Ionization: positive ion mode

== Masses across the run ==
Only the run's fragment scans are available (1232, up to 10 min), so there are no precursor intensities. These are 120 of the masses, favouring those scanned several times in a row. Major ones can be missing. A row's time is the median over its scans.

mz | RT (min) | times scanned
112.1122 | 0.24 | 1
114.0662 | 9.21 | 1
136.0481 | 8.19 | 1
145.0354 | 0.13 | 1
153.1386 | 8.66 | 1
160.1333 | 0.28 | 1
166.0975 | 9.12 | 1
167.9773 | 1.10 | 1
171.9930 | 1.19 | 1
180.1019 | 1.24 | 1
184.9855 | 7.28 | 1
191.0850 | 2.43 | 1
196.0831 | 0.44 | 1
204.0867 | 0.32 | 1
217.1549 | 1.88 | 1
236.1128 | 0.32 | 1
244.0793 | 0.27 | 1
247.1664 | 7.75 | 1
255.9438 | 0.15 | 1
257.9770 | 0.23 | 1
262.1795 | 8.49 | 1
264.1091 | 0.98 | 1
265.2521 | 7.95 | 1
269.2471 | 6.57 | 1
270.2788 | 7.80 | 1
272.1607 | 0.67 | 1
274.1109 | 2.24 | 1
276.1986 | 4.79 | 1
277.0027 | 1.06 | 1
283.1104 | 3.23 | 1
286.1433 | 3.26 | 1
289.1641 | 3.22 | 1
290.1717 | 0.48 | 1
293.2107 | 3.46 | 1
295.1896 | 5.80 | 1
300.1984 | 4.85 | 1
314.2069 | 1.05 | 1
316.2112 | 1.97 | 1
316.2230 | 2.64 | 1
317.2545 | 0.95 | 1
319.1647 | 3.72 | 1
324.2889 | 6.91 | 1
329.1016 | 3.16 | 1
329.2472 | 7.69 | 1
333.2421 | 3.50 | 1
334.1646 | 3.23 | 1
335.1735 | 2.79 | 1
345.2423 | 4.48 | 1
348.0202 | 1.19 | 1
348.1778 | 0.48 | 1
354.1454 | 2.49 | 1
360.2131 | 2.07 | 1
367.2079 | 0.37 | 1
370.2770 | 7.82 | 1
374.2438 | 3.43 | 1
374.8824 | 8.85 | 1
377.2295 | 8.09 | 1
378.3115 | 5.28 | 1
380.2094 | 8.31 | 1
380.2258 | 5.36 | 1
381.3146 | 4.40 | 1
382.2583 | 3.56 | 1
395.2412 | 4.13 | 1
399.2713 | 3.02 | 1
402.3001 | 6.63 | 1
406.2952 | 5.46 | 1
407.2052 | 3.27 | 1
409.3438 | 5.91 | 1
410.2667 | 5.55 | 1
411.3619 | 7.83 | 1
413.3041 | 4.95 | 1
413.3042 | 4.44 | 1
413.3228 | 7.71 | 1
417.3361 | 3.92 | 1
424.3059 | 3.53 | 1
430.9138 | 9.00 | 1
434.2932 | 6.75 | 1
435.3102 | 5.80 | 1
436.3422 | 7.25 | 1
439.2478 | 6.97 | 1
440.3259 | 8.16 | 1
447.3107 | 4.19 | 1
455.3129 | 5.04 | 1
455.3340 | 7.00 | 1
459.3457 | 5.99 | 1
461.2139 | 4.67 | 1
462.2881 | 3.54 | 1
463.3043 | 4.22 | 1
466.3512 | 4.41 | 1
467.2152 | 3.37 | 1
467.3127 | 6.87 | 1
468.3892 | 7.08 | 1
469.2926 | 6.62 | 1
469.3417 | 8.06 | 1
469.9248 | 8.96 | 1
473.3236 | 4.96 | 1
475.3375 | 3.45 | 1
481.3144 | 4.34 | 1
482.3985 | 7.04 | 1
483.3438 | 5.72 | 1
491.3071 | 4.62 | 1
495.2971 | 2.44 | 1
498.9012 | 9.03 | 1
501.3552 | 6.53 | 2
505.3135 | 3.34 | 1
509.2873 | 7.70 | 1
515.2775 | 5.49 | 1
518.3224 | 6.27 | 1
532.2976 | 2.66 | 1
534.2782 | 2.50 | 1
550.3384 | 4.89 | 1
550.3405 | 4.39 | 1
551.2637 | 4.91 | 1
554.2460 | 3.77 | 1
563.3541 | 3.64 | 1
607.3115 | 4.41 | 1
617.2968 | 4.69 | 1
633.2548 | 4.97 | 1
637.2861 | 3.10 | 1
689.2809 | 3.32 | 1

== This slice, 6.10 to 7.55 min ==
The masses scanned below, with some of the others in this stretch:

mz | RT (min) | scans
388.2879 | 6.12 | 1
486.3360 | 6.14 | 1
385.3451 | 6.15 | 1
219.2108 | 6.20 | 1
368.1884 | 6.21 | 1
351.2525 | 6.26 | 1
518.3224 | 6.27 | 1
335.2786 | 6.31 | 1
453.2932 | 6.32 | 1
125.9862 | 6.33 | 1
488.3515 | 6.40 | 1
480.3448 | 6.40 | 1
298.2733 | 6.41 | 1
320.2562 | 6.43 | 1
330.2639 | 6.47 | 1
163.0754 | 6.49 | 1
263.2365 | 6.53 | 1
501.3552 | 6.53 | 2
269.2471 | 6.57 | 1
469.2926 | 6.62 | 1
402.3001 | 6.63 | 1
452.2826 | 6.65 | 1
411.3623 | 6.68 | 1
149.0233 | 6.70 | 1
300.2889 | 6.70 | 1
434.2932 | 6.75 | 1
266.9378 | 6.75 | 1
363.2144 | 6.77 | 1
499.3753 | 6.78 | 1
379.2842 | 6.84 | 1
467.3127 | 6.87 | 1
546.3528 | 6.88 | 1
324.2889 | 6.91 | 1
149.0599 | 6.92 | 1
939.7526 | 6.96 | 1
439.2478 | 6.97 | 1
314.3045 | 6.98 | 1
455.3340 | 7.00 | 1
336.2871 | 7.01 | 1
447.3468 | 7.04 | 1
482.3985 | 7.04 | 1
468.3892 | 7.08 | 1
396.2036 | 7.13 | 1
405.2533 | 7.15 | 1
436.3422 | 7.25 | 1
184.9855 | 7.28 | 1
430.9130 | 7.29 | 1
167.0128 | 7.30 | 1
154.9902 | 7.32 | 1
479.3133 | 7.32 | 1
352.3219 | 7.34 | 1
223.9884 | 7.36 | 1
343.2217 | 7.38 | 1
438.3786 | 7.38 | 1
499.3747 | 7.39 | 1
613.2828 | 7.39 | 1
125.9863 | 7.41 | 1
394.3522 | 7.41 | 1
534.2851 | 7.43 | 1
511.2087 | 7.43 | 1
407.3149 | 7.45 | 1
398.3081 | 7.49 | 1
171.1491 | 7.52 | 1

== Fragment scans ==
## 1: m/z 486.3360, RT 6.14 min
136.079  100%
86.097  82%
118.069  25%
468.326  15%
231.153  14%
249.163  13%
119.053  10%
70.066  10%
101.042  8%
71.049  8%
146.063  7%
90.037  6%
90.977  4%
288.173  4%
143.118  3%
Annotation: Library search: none. Ranked ion formulas (unconfirmed): C25H48N3O4S+ 0.46. Mass differences fit H2O to 468.326. Small ions: 86.097 C5H12N+, 71.049 C4H7O+, 70.066 C4H8N+. Possible markers: 86.097 (leucine or isoleucine immonium).

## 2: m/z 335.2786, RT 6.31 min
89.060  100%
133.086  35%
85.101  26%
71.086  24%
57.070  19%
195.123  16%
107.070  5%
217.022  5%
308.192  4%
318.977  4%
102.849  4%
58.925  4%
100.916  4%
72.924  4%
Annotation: [M+H]+ of C18H38O5; a weak lead is 2-[2-[2-(2-decoxyethoxy)ethoxy]ethoxy]ethanol, CCCCCCCCCCOCCOCCOCCOCCO or something close to it.
Assigned peaks: 57.070 C4H9+; 71.086 C5H11+; 85.101 C6H13+; 107.070 C4H11O3+; 195.123 C8H19O5+

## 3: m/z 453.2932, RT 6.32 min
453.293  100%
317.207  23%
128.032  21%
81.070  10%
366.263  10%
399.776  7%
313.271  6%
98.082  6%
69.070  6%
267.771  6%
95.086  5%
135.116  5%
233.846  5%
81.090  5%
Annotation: Best ion formula, uncertain: C22H42N2NaO6+.
Assigned peaks: 69.070 C5H9+; 81.070 C6H9+; 95.086 C7H11+; 128.032 C3H7NNaO3+; 317.207 C15H29N2O5+; 453.293 precursor

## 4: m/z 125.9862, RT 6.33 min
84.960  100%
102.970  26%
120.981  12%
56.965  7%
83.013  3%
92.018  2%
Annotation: Probably not a sample metabolite as such: calcium adduct ion, CaC3H4NO2+.

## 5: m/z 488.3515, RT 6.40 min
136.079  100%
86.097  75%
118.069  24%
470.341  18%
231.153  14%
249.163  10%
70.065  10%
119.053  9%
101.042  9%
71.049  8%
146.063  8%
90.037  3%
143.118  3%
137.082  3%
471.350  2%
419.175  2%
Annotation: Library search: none. Ranked ion formulas (unconfirmed): C25H50N3O4S+ 0.57. Top candidate: [M+H]+ of C25H49N3O4S. Assuming C25H50N3O4S+: assigned ions: 470.341 C25H48N3O3S+, 231.153 C11H23N2OS+, 146.063 C6H12NOS+, 136.079 C5H14NOS+, 119.053 C5H11OS+, 118.069 C5H12NS+, 101.042 C5H9S+, 86.097 C5H12N+, 71.049 C4H7O+, 70.065 C4H8N+. Mass differences fit H2O to 470.341.

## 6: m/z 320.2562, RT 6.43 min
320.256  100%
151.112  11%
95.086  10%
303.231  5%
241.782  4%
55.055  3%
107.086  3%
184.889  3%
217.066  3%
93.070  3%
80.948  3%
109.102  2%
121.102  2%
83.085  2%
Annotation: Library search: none. Ranked ion formulas (unconfirmed): C18H35NNaO2+ 0.11. Mass differences fit NH3 to 303.231. Small ions: 109.102 C8H13+, 107.086 C8H11+, 95.086 C7H11+, 93.070 C7H9+, 83.085 C6H11+, 55.055 C4H7+.

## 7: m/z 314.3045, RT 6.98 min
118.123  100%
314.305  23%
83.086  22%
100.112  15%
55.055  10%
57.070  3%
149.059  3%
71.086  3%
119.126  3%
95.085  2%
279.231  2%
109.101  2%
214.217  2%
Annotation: Best ion formula, uncertain: C19H40NO2+.
Assigned peaks: 55.055 C4H7+; 83.086 C6H11+; 100.112 C6H14N+; 118.123 C6H16NO+; 314.305 precursor

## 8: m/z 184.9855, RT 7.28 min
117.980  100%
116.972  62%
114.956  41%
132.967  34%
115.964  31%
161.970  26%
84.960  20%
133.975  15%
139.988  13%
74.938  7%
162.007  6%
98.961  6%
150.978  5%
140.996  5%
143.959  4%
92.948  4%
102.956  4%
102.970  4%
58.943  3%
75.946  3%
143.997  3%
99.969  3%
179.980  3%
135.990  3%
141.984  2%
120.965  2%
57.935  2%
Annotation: Likely inorganic or metal-containing ion.

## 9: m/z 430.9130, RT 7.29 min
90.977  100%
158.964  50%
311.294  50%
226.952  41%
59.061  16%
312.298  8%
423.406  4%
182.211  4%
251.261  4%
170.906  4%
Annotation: Likely salt cluster ion.

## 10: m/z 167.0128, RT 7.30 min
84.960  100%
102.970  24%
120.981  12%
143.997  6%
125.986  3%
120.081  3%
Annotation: Likely inorganic or metal-containing ion.

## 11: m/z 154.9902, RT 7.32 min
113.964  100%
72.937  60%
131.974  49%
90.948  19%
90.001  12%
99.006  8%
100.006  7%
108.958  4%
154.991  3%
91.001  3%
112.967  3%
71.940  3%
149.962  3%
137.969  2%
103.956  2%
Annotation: Likely inorganic or metal-containing ion.

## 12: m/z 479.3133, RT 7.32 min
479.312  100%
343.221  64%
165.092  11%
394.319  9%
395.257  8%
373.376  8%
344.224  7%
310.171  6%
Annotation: Best ion formula, uncertain: C29H44NaO4+. A better scan would help confirm this.

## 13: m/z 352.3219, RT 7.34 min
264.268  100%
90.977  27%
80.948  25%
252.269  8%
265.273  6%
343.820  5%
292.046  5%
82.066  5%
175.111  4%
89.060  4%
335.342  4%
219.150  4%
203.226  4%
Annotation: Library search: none. Ranked ion formulas (unconfirmed): C22H42NO2+ 0.39.

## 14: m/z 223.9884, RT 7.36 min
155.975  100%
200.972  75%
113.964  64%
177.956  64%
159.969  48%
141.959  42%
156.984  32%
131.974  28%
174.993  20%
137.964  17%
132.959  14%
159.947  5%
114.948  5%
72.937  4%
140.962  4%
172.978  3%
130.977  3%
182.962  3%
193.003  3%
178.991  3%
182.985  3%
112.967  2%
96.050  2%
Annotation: Likely inorganic or metal-containing ion.

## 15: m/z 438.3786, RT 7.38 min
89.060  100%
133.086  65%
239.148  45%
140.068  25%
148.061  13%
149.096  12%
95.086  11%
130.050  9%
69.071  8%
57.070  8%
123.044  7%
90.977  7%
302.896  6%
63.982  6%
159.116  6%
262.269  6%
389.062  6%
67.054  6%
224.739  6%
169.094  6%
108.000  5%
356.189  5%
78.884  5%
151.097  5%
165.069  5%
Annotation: C23H52NO6+; most likely C23H48O6 as [M+NH4]+. No structure assigned. Class: Organooxygen compounds. A better scan would help confirm this.
Assigned peaks: 57.070 C4H9+; 67.054 C5H7+; 69.071 C5H9+; 95.086 C7H11+; 123.044 C7H7O2+; 149.096 C10H13O+; 151.097 C6H15O4+; 159.116 C12H15+; 239.148 C10H23O6+

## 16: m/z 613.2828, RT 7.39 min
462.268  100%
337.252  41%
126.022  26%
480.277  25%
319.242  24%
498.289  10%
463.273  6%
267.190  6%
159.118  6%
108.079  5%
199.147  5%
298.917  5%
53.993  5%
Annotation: Composition C26H49N2O10S2+; not identified further.
Assigned peaks: 126.022 C2H8NO3S+; 199.147 C15H19+; 267.190 C15H27N2S+

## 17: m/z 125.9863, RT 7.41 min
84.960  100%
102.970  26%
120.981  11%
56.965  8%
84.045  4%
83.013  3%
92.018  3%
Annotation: Probably not a sample metabolite as such: calcium adduct ion, CaC3H4NO2+.

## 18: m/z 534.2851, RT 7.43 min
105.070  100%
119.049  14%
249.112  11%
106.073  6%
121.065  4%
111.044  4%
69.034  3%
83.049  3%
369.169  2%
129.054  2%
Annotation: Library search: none. Ranked ion formulas (unconfirmed): C32H40NO6+ 0.78. Assuming C32H40NO6+: assigned ions: 249.112 C14H17O4+, 119.049 C8H7O+, 105.070 C8H9+.

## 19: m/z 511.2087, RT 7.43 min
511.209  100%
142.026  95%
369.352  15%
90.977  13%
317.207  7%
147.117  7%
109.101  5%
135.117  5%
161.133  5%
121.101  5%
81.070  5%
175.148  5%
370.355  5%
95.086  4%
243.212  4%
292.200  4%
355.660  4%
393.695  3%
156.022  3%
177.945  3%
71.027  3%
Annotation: Best ion formula, uncertain: C30H32NaO6+. A better scan would help confirm this.
Assigned peaks: 81.070 C6H9+; 95.086 C7H11+; 109.101 C8H13+; 121.101 C9H13+; 135.117 C10H15+; 142.026 C6H6O4+•; 147.117 C11H15+; 161.133 C12H17+; 175.148 C13H19+; 511.209 precursor

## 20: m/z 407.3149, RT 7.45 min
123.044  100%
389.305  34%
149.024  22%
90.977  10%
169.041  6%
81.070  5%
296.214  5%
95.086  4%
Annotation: C25H43O4+; most likely C25H42O4 as [M+H]+. No structure assigned.
Assigned peaks: 81.070 C6H9+; 95.086 C7H11+; 123.044 C7H7O2+; 149.024 C8H5O3+; 389.305 C25H41O3+

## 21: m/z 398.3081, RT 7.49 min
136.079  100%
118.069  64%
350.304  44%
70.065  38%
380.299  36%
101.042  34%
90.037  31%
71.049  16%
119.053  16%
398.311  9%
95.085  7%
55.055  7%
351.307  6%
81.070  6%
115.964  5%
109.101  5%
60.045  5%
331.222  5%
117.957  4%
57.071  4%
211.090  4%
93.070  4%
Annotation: Ion C23H44NO2S+; neutral C23H43NO2S, RDBE 3; structure open.
Assigned peaks: 55.055 C4H7+; 57.071 C4H9+; 60.045 C2H6NO+; 70.065 C4H8N+; 71.049 C4H7O+; 81.070 C6H9+; 90.037 C3H8NS+; 95.085 C7H11+; 101.042 C5H9S+; 109.101 C8H13+; 118.069 C5H12NS+; 119.053 C5H11OS+; 136.079 C5H14NOS+; 350.304 C22H40NO2+; 380.299 C23H42NOS+; 398.311 precursor

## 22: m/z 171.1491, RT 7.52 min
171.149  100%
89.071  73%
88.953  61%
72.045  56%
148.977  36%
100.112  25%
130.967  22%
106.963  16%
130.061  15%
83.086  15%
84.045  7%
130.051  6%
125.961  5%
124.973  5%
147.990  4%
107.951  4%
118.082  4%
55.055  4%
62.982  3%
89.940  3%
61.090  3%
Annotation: C9H19N2O+; most likely C9H18N2O as [M+H]+. No structure assigned.
Assigned peaks: 55.055 C4H7+; 72.045 C3H6NO+; 83.086 C6H11+; 84.045 C4H6NO+; 89.071 C3H9N2O+; 100.112 C6H14N+; 171.149 precursor
Possible structures for C9H18N2O [M+H]+ (probability): 3-Cyclohexyl-1,1-dimethylurea, CN(C)C(=O)NC1CCCCC1 (0.32); 1-Cyclohexyl-3-ethylurea, CCNC(=O)NC1CCCCC1 (0.04); something else (0.64)

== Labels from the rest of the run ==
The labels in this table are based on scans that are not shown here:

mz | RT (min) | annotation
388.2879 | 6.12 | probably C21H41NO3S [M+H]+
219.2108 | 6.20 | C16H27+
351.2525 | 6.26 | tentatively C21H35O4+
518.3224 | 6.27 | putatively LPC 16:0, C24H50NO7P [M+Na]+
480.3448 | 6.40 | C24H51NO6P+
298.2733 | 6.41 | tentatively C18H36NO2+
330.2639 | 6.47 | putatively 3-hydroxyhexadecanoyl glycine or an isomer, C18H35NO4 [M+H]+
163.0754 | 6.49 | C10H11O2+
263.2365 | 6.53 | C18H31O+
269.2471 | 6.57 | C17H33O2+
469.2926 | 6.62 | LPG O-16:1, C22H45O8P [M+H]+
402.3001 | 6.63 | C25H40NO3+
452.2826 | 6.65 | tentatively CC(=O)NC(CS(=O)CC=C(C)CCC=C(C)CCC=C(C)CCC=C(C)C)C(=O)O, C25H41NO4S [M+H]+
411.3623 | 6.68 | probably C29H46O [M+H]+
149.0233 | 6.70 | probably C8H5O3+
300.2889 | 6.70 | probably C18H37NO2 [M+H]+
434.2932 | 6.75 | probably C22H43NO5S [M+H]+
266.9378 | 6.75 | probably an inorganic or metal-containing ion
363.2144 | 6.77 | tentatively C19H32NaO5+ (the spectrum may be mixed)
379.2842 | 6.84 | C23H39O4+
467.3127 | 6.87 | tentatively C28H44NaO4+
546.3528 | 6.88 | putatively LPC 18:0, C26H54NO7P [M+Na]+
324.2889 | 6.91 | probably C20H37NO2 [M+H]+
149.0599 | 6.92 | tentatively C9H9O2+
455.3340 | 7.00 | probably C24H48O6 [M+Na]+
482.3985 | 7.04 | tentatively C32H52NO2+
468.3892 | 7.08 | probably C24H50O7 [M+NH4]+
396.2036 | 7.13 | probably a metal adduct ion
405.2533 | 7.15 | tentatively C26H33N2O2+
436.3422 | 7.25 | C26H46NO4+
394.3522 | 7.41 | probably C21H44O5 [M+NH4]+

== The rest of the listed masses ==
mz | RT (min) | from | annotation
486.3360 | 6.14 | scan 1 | no label
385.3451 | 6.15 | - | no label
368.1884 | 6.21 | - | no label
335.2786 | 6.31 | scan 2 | tentatively 2-[2-[2-(2-decoxyethoxy)ethoxy]ethoxy]ethanol or an isomer, C18H38O5 [M+H]+, usually a lab contaminant
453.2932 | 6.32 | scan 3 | tentatively C22H42N2NaO6+
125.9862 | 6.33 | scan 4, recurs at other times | probably a calcium adduct ion (perhaps background, or a peak's tail)
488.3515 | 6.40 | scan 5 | no label
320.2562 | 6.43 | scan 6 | no label
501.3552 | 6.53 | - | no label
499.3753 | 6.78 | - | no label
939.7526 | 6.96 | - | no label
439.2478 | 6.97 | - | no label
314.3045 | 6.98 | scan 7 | tentatively C19H40NO2+
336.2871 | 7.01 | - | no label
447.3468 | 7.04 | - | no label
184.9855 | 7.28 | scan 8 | probably an inorganic or metal-containing ion
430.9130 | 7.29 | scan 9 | probably a salt cluster ion
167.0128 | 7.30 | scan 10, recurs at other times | probably an inorganic or metal-containing ion (perhaps background, or a peak's tail)
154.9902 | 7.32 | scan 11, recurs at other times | probably an inorganic or metal-containing ion (perhaps background, or a peak's tail)
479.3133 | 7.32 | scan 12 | tentatively C29H44NaO4+
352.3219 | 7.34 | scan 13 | no label
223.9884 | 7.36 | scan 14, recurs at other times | probably an inorganic or metal-containing ion (perhaps background, or a peak's tail)
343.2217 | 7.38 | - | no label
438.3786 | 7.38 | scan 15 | probably C23H48O6 [M+NH4]+
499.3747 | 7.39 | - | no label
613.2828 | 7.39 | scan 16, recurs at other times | C26H49N2O10S2+ (perhaps background, or a peak's tail)
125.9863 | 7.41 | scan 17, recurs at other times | probably a calcium adduct ion (perhaps background, or a peak's tail)
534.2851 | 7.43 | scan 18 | no label
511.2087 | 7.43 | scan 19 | tentatively C30H32NaO6+
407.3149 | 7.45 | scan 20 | probably C25H42O4 [M+H]+
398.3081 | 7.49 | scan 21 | C23H44NO2S+
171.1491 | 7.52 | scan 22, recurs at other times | probably C9H18N2O [M+H]+ (perhaps background, or a peak's tail)